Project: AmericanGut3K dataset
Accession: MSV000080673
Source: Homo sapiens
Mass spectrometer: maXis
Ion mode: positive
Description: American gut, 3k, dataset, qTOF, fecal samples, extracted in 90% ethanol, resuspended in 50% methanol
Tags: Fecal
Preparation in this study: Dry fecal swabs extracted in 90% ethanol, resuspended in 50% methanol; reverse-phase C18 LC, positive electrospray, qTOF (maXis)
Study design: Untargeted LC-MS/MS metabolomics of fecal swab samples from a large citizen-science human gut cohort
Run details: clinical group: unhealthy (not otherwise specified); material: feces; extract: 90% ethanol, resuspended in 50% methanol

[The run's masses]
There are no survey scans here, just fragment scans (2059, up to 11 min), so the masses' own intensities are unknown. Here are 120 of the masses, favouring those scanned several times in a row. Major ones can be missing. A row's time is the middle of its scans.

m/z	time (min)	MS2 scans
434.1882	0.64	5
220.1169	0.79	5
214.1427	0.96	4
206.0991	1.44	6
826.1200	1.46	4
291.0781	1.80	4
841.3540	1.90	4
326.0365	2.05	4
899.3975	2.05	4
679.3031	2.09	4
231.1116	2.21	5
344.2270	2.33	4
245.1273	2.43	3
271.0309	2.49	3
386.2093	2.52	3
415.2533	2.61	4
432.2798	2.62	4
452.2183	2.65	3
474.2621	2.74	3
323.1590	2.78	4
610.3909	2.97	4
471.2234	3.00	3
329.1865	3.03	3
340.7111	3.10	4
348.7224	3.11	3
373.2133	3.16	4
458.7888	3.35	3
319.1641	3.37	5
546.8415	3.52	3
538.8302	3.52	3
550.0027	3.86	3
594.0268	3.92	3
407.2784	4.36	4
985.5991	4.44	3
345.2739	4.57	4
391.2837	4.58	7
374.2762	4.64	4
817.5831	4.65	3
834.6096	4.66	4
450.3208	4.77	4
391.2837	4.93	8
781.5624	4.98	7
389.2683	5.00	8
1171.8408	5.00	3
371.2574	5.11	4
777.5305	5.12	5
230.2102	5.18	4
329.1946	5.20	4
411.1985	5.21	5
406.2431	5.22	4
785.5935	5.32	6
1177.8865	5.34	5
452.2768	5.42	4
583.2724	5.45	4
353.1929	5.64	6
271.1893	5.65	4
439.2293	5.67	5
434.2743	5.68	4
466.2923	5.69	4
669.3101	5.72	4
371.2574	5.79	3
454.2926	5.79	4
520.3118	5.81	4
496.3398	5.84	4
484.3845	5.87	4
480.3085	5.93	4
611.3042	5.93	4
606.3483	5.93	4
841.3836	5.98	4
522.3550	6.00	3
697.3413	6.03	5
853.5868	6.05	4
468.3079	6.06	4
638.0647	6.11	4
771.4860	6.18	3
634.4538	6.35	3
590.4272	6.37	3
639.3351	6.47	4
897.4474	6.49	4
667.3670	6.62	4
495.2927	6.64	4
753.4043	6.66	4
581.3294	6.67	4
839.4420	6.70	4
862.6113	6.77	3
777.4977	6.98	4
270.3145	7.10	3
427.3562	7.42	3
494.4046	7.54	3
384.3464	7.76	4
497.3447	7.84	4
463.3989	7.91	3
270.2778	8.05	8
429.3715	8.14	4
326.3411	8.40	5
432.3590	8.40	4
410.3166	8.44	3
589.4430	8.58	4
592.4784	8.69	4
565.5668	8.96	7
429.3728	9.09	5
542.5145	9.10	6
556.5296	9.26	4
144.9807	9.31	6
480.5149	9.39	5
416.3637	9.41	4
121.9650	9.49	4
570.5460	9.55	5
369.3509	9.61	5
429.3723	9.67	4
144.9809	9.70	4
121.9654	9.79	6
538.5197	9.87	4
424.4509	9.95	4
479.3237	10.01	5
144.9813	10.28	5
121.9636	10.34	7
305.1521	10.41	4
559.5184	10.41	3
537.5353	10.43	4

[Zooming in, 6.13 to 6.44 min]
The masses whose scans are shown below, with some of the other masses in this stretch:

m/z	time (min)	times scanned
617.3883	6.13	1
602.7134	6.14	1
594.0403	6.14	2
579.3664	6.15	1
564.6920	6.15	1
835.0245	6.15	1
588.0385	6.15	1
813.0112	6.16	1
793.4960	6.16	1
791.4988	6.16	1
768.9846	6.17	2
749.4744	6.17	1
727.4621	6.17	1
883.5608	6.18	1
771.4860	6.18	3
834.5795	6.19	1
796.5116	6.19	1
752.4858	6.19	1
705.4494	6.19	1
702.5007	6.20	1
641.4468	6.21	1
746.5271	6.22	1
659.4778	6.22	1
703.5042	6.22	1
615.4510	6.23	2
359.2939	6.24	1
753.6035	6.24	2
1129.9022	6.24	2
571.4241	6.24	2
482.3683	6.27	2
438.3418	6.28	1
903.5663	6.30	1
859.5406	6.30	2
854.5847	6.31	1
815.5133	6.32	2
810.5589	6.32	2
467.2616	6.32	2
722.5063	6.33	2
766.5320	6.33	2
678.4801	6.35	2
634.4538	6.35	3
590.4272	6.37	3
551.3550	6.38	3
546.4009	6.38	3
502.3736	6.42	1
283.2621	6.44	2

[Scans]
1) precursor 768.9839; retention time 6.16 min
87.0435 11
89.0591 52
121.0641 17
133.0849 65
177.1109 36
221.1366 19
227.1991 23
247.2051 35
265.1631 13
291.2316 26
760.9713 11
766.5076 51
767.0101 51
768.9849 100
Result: Small ions: 89.0591 C4H9O2+, 87.0435 C4H7O2+. Possible markers: 89.0591 (polyethylene glycol unit). No confident formula. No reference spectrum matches.

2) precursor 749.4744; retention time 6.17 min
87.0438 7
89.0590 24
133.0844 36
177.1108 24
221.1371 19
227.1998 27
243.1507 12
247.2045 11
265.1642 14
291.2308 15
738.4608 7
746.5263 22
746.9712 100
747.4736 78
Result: Small ions: 89.0590 C4H9O2+, 87.0438 C4H7O2+. Possible markers: 89.0590 (polyethylene glycol unit). No confident formula. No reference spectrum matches.

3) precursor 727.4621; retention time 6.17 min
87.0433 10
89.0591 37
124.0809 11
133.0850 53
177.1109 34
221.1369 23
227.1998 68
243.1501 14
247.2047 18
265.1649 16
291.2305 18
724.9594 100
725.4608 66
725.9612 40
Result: Small ions: 89.0591 C4H9O2+, 87.0433 C4H7O2+. Possible markers: 89.0591 (polyethylene glycol unit). No confident formula. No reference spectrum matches.

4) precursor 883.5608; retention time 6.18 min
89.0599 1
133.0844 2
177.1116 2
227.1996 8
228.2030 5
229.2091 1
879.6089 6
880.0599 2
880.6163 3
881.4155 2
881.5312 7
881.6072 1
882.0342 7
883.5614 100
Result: [M+Na]+ of C42H84O17; a weak lead is CCCCCCCCCCCC(=O)OCCOCCOCCOCCOCCOCCOCCOCCOCCOCCOCCOCCOCCOCCOCCO or something close to it.

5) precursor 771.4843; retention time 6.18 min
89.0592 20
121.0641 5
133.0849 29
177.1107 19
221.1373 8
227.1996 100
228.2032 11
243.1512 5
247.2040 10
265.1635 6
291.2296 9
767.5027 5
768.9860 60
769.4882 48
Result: Likely formula C39H72O13 ([M+Na]+, ion C39H72NaO13+). A better scan would help confirm this.
Possible structures for C39H72O13 [M+Na]+ (probability): CCCCCCCCCc1ccc(OCCOCCOCCOCCOCCOCCOCCOCCOCCOCCOCCOCCO)cc1 35%; CCCCCCC(C)(C)c1ccc(OCCOCCOCCOCCOCCOCCOCCOCCOCCOCCOCCOCCO)cc1 6%; not listed 59%
Annotated peaks: m/z 265.1635 C12H25O6+; m/z 247.2040 C17H27O+; m/z 227.1996 C14H27O2+; m/z 221.1373 C10H21O5+; m/z 133.0849 C6H13O3+; m/z 121.0641 C8H9O+; m/z 89.0592 C4H9O2+

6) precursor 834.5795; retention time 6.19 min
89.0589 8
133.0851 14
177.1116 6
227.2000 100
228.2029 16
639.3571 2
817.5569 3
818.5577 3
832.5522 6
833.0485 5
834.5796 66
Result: Likely CCCCCCCCCCCC(=O)OCCOCCOCCOCCOCCOCCOCCOCCOCCOCCOCCOCCOCCOCCO or a close isomer (C40H80O16, [M+NH4]+).
Annotated peaks: m/z 834.5796 C40H84NO16+ (precursor); m/z 227.2000 C14H27O2+; m/z 133.0851 C6H13O3+; m/z 89.0589 C4H9O2+

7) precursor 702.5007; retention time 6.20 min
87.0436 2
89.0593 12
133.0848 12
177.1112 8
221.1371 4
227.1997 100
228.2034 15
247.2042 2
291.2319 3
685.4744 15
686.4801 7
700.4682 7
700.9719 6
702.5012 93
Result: Likely CCCCCCCCCCCC(=O)OCCOCCOCCOCCOCCOCCOCCOCCOCCOCCOCCO or a close isomer (C34H68O13, [M+NH4]+). Class: Fatty Acyls.
Annotated peaks: m/z 702.5012 C34H72NO13+ (precursor); m/z 685.4744 C34H69O13+ (NH3 lost); m/z 227.1997 C14H27O2+; m/z 221.1371 C10H21O5+; m/z 133.0848 C6H13O3+; m/z 89.0593 C4H9O2+

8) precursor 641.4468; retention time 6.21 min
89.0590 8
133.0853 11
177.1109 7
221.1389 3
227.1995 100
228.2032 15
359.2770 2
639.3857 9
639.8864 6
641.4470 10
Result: Likely CCCCCCCCCCCC(=O)OCCOCCOCCOCCOCCOCCOCCOCCOCCOCCO or a close isomer (C32H64O12, [M+H]+). Class: Fatty Acyls.
Annotated peaks: m/z 641.4470 C32H65O12+ (precursor); m/z 227.1995 C14H27O2+; m/z 133.0853 C6H13O3+; m/z 89.0590 C4H9O2+

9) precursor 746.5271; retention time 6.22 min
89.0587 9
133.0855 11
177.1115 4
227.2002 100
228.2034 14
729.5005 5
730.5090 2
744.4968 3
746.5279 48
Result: Likely CCCCCCCCCCCC(=O)OCCOCCOCCOCCOCCOCCOCCOCCOCCOCCOCCOCCO or a close isomer (C36H72O14, [M+NH4]+).
Annotated peaks: m/z 746.5279 C36H76NO14+ (precursor); m/z 729.5005 C36H73O14+ (NH3 lost); m/z 227.2002 C14H27O2+; m/z 133.0855 C6H13O3+; m/z 89.0587 C4H9O2+

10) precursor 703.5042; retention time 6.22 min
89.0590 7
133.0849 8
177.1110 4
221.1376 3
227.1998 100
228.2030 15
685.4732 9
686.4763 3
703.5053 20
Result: Tentative composition C34H72NO13+. What was isolated is the M+1 isotope of that ion.

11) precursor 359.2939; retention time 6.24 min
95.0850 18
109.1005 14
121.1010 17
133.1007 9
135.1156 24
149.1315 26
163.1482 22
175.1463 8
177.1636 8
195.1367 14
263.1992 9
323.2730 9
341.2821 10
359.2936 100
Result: The ion is C24H39O2+. A better scan would help confirm this.
Annotated peaks: m/z 359.2936 C24H39O2+ (precursor); m/z 341.2821 C24H37O+ (H2O lost); m/z 323.2730 C24H35+ (2 H2O lost); m/z 263.1992 C17H27O2+ (C7H12 lost); m/z 195.1367 C12H19O2+; m/z 177.1636 C13H21+; m/z 175.1463 C13H19+; m/z 163.1482 C12H19+; m/z 149.1315 C11H17+; m/z 135.1156 C10H15+; m/z 133.1007 C10H13+; m/z 121.1010 C9H13+; m/z 109.1005 C8H13+; m/z 95.0850 C7H11+

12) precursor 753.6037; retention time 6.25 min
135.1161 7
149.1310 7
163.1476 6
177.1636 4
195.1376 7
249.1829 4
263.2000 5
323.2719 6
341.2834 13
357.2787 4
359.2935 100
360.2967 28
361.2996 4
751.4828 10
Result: The ion is C48H81O6+.
Annotated peaks: m/z 359.2935 C24H39O2+; m/z 357.2787 C24H37O2+; m/z 341.2834 C24H37O+; m/z 323.2719 C24H35+; m/z 263.2000 C17H27O2+; m/z 195.1376 C12H19O2+; m/z 177.1636 C13H21+; m/z 163.1476 C12H19+; m/z 149.1310 C11H17+; m/z 135.1161 C10H15+

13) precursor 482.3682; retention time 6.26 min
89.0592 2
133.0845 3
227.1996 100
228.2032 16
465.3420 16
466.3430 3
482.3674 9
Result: Likely CCCCCCCCCCCC(=O)OCCOCCOCCOCCOCCOCCO or a close isomer (C24H48O8, [M+NH4]+). Class: Fatty Acyls.
Annotated peaks: m/z 482.3674 C24H52NO8+ (precursor); m/z 465.3420 C24H49O8+ (NH3 lost); m/z 227.1996 C14H27O2+

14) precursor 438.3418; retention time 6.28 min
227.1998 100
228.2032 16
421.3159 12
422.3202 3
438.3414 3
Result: Likely CCCCCCCCCCCC(=O)OCCOCCOCCOCCOCCO or a close isomer (C22H44O7, [M+NH4]+).
Annotated peaks: m/z 438.3414 C22H48NO7+ (precursor); m/z 421.3159 C22H45O7+ (NH3 lost); m/z 227.1998 C14H27O2+

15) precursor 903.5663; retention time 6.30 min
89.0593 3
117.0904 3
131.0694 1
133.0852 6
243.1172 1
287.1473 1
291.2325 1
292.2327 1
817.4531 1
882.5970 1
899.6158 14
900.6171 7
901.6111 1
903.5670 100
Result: Tentative composition C45H84NaO16+. Another ion of the same compound would help confirm this.

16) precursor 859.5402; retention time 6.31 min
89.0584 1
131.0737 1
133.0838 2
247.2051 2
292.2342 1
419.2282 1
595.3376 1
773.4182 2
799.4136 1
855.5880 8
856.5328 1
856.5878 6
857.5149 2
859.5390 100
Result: Tentative composition C43H80NaO15+. A better scan would help confirm this.

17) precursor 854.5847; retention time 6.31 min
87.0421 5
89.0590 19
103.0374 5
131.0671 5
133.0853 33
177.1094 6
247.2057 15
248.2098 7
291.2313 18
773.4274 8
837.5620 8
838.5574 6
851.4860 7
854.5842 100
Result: [M+NH4]+ of C43H80O15; a weak lead is CCCCCCCCCc1ccc(OCCOCCOCCOCCOCCOCCOCCOCCOCCOCCOCCOCCOCCOCCO)cc1 or something close to it.
Possible structures for C43H80O15 [M+NH4]+ (probability): CCCCCCCCCc1ccc(OCCOCCOCCOCCOCCOCCOCCOCCOCCOCCOCCOCCOCCOCCO)cc1 41%; CCCCCCC(C)(C)c1ccc(OCCOCCOCCOCCOCCOCCOCCOCCOCCOCCOCCOCCOCCOCCO)cc1 19%; not listed 40%
Annotated peaks: m/z 854.5842 C43H84NO15+ (precursor); m/z 291.2313 C19H31O2+; m/z 247.2057 C17H27O+; m/z 133.0853 C6H13O3+; m/z 103.0374 C4H7O3+; m/z 89.0590 C4H9O2+

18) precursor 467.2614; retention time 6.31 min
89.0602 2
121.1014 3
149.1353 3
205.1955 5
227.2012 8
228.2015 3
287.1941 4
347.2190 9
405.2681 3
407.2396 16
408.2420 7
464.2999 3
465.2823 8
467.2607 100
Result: Tentative composition C23H40NaO8+. A better scan would help confirm this.

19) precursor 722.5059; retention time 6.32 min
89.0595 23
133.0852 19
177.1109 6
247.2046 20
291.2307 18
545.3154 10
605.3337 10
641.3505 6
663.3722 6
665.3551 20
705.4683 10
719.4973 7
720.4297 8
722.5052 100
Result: Tentatively CCCCCCCCCc1ccc(OCCOCCOCCOCCOCCOCCOCCOCCOCCOCCOCCO)cc1 (C37H68O12, [M+NH4]+).
Possible structures for C37H68O12 [M+NH4]+ (probability): CCCCCCCCCc1ccc(OCCOCCOCCOCCOCCOCCOCCOCCOCCOCCOCCO)cc1 65%; not listed 35%
Annotated peaks: m/z 722.5052 C37H72NO12+ (precursor); m/z 291.2307 C19H31O2+; m/z 247.2046 C17H27O+; m/z 133.0852 C6H13O3+; m/z 89.0595 C4H9O2+

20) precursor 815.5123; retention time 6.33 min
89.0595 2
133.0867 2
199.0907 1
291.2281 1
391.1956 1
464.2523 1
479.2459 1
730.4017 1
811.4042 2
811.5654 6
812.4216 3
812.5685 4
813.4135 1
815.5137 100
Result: Tentative composition C41H76NaO14+. Another ion of the same compound would help confirm this.

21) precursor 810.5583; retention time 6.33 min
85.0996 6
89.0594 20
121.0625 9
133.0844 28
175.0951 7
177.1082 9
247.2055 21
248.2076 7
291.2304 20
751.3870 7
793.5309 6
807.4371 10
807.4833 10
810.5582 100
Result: Tentatively CCCCCCCCCc1ccc(OCCOCCOCCOCCOCCOCCOCCOCCOCCOCCOCCOCCOCCO)cc1 (C41H76O14, [M+NH4]+).
Possible structures for C41H76O14 [M+NH4]+ (probability): CCCCCCCCCc1ccc(OCCOCCOCCOCCOCCOCCOCCOCCOCCOCCOCCOCCOCCO)cc1 68%; not listed 32%
Annotated peaks: m/z 810.5582 C41H80NO14+ (precursor); m/z 793.5309 C41H77O14+ (NH3 lost); m/z 291.2304 C19H31O2+; m/z 247.2055 C17H27O+; m/z 175.0951 C8H15O4+; m/z 133.0844 C6H13O3+; m/z 89.0594 C4H9O2+; m/z 85.0996 C6H13+

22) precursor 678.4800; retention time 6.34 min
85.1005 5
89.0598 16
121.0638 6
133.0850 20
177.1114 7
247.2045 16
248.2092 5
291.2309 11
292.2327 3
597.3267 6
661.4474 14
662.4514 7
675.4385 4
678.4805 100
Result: Likely formula C35H64O11 ([M+NH4]+, ion C35H68NO11+).
Possible structures for C35H64O11 [M+NH4]+ (probability): CCCCCCCCCc1ccc(OCCOCCOCCOCCOCCOCCOCCOCCOCCOCCO)cc1 27%; CCCCCCC(C)(C)c1ccc(OCCOCCOCCOCCOCCOCCOCCOCCOCCOCCO)cc1 16%; CC(C)CC(C)CC(C)c1ccc(OCCOCCOCCOCCOCCOCCOCCOCCOCCOCCO)cc1 4%; not listed 53%
Annotated peaks: m/z 678.4805 C35H68NO11+ (precursor); m/z 661.4474 C35H65O11+ (NH3 lost); m/z 291.2309 C19H31O2+; m/z 247.2045 C17H27O+; m/z 133.0850 C6H13O3+; m/z 121.0638 C8H9O+; m/z 89.0598 C4H9O2+; m/z 85.1005 C6H13+

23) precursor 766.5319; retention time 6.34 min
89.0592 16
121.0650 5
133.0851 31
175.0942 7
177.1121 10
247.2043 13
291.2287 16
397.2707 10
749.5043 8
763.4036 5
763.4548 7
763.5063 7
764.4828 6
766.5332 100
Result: Tentative composition C39H76NO13+.
Possible structures for C39H72O13 [M+NH4]+ (probability): CCCCCCCCCc1ccc(OCCOCCOCCOCCOCCOCCOCCOCCOCCOCCOCCOCCO)cc1 48%; not listed 52%
Annotated peaks: m/z 766.5332 C39H76NO13+ (precursor); m/z 749.5043 C39H73O13+ (NH3 lost); m/z 397.2707 C26H37O3+; m/z 291.2287 C19H31O2+; m/z 247.2043 C17H27O+; m/z 175.0942 C8H15O4+; m/z 133.0851 C6H13O3+; m/z 121.0650 C8H9O+; m/z 89.0592 C4H9O2+

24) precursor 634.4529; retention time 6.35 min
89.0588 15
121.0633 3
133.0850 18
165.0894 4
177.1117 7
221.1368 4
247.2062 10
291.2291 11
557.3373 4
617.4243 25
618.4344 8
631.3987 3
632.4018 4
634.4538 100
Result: Tentatively Nonoxynol-9, CCCCCCCCCc1ccc(OCCOCCOCCOCCOCCOCCOCCOCCOCCO)cc1 (C33H60O10, [M+NH4]+).
Possible structures for C33H60O10 [M+NH4]+ (probability): Nonoxynol-9, CCCCCCCCCc1ccc(OCCOCCOCCOCCOCCOCCOCCOCCOCCO)cc1 63%; CCCCCCC(C)(C)c1ccc(OCCOCCOCCOCCOCCOCCOCCOCCOCCO)cc1 7%; CCC(C)CCC(CC)c1ccc(OCCOCCOCCOCCOCCOCCOCCOCCOCCO)cc1 6%; CCC(C)CC(C)(CC)c1ccc(OCCOCCOCCOCCOCCOCCOCCOCCOCCO)cc1 4%; not listed 20%
Annotated peaks: m/z 634.4538 C33H64NO10+ (precursor); m/z 617.4243 C33H61O10+ (NH3 lost); m/z 291.2291 C19H31O2+; m/z 221.1368 C10H21O5+; m/z 165.0894 C10H13O2+; m/z 133.0850 C6H13O3+; m/z 121.0633 C8H9O+; m/z 89.0588 C4H9O2+

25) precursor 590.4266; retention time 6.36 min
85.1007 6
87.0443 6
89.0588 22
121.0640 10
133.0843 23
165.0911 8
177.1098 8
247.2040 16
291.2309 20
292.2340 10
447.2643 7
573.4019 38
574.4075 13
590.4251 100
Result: Tentative composition C31H60NO9+.
Annotated peaks: m/z 590.4251 C31H60NO9+ (precursor); m/z 291.2309 C19H31O2+; m/z 247.2040 C17H27O+; m/z 165.0911 C10H13O2+; m/z 121.0640 C8H9O+; m/z 87.0443 C4H7O2+; m/z 85.1007 C6H13+

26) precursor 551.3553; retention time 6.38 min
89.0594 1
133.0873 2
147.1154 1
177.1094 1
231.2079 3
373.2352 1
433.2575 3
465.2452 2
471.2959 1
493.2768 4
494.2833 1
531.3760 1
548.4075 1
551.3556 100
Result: The ion is C29H52NaO8+. Another ion of the same compound would help confirm this.
Annotated peaks: m/z 494.2833 C25H43NaO8+•; m/z 493.2768 C25H42NaO8+ (C4H10 lost); m/z 471.2959 C25H43O8+ (C4H9Na lost); m/z 465.2452 C23H38NaO8+ (C6H14 lost); m/z 373.2352 C21H34NaO4+; m/z 147.1154 C11H15+

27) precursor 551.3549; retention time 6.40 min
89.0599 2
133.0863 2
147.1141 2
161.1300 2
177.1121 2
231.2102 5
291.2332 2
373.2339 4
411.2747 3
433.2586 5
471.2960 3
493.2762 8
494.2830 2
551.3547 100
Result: Tentative composition C29H52NaO8+. Another ion of the same compound would help confirm this.
Annotated peaks: m/z 551.3547 C29H52NaO8+ (precursor); m/z 494.2830 C25H43NaO8+•; m/z 493.2762 C25H42NaO8+ (C4H10 lost); m/z 471.2960 C25H43O8+ (C4H9Na lost); m/z 411.2747 C23H39O6+; m/z 373.2339 C21H34NaO4+; m/z 231.2102 C17H27+

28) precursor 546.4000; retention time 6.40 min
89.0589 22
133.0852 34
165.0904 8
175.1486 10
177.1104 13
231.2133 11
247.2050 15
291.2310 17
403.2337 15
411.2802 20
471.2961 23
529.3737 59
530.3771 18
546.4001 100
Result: Tentative composition C29H56NO8+.
Annotated peaks: m/z 546.4001 C29H56NO8+ (precursor); m/z 529.3737 C29H53O8+ (NH3 lost); m/z 291.2310 C19H31O2+; m/z 247.2050 C17H27O+; m/z 165.0904 C10H13O2+

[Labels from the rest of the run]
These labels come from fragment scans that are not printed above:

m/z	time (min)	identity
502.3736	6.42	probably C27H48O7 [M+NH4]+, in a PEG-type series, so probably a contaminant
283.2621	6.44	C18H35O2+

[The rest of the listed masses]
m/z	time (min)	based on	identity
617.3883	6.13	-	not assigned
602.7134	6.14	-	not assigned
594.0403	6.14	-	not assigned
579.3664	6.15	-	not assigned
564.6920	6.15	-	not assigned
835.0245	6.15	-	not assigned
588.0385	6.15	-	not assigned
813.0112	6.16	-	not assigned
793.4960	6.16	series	likely an ethoxylated polymer, one of a series with steps of C2H4O
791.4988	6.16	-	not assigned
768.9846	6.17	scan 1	not assigned
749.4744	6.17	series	likely an ethoxylated polymer, one of a series with steps of C2H4O
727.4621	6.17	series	likely an ethoxylated polymer, one of a series with steps of C2H4O
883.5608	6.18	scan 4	tentatively CCCCCCCCCCCC(=O)OCCOCCOCCOCCOCCOCCOCCOCCOCCOCCOCCOCCOCCOCCOCCO or an isomer, C42H84O17 [M+Na]+, usually a lab contaminant
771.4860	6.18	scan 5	probably C39H72O13 [M+Na]+, in a PEG-type series, so probably a contaminant
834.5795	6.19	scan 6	likely CCCCCCCCCCCC(=O)OCCOCCOCCOCCOCCOCCOCCOCCOCCOCCOCCOCCOCCOCCO or an isomer, C40H80O16 [M+NH4]+, usually a lab contaminant
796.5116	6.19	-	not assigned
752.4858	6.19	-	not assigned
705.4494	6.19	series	likely an ethoxylated polymer, one of a series with steps of C2H4O
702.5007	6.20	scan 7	likely CCCCCCCCCCCC(=O)OCCOCCOCCOCCOCCOCCOCCOCCOCCOCCOCCO or an isomer, C34H68O13 [M+NH4]+, usually a lab contaminant
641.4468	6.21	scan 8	likely CCCCCCCCCCCC(=O)OCCOCCOCCOCCOCCOCCOCCOCCOCCOCCO or an isomer, C32H64O12 [M+H]+, usually a lab contaminant
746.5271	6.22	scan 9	likely CCCCCCCCCCCC(=O)OCCOCCOCCOCCOCCOCCOCCOCCOCCOCCOCCOCCO or an isomer, C36H72O14 [M+NH4]+, usually a lab contaminant
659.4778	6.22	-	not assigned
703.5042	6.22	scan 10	perhaps an isotope peak of C34H72NO13+
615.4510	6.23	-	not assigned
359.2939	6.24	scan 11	probably C24H39O2+
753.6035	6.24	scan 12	C48H81O6+
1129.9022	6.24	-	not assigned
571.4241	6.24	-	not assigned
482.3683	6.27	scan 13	likely CCCCCCCCCCCC(=O)OCCOCCOCCOCCOCCOCCO or an isomer, C24H48O8 [M+NH4]+, usually a lab contaminant
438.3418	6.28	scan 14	likely CCCCCCCCCCCC(=O)OCCOCCOCCOCCOCCO or an isomer, C22H44O7 [M+NH4]+, usually a lab contaminant
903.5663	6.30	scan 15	tentatively C45H84NaO16+, in a PEG-type series, so probably a contaminant
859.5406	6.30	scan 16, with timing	probably [M+Na]+ of the molecule that gives 854.5847 (C43H80O15), usually a lab contaminant
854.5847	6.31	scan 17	tentatively CCCCCCCCCc1ccc(OCCOCCOCCOCCOCCOCCOCCOCCOCCOCCOCCOCCOCCOCCO)cc1 or an isomer, C43H80O15 [M+NH4]+, usually a lab contaminant
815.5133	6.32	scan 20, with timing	probably [M+Na]+ of the molecule that gives 810.5589 (C41H76O14), usually a lab contaminant
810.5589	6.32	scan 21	tentatively CCCCCCCCCc1ccc(OCCOCCOCCOCCOCCOCCOCCOCCOCCOCCOCCOCCOCCO)cc1, C41H76O14 [M+NH4]+, usually a lab contaminant
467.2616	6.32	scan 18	tentatively C23H40NaO8+
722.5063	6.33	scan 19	tentatively CCCCCCCCCc1ccc(OCCOCCOCCOCCOCCOCCOCCOCCOCCOCCOCCO)cc1, C37H68O12 [M+NH4]+, usually a lab contaminant
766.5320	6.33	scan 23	tentatively C39H76NO13+, in a PEG-type series, so probably a contaminant
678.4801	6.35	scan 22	probably C35H64O11 [M+NH4]+, in a PEG-type series, so probably a contaminant
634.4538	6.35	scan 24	tentatively Nonoxynol-9, C33H60O10 [M+NH4]+, usually a lab contaminant
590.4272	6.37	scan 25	tentatively C31H60NO9+, in a PEG-type series, so probably a contaminant
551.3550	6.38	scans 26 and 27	probably C29H52NaO8+
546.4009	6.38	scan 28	tentatively C29H56NO8+, in a PEG-type series, so probably a contaminant

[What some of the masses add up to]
- At 6.31 min, 2 masses probably come from one molecule, tentatively CCCCCCCCCc1ccc(OCCOCCOCCOCCOCCOCCOCCOCCOCCOCCOCCOCCOCCOCCO)cc1 or an isomer (C43H80O15), usually a lab contaminant: 854.5847 [M+NH4]+ and 859.5406 [M+Na]+.
- At 6.32 min, 2 masses probably come from one molecule, tentatively CCCCCCCCCc1ccc(OCCOCCOCCOCCOCCOCCOCCOCCOCCOCCOCCOCCOCCO)cc1 (C41H76O14), usually a lab contaminant: 810.5589 [M+NH4]+ and 815.5133 [M+Na]+.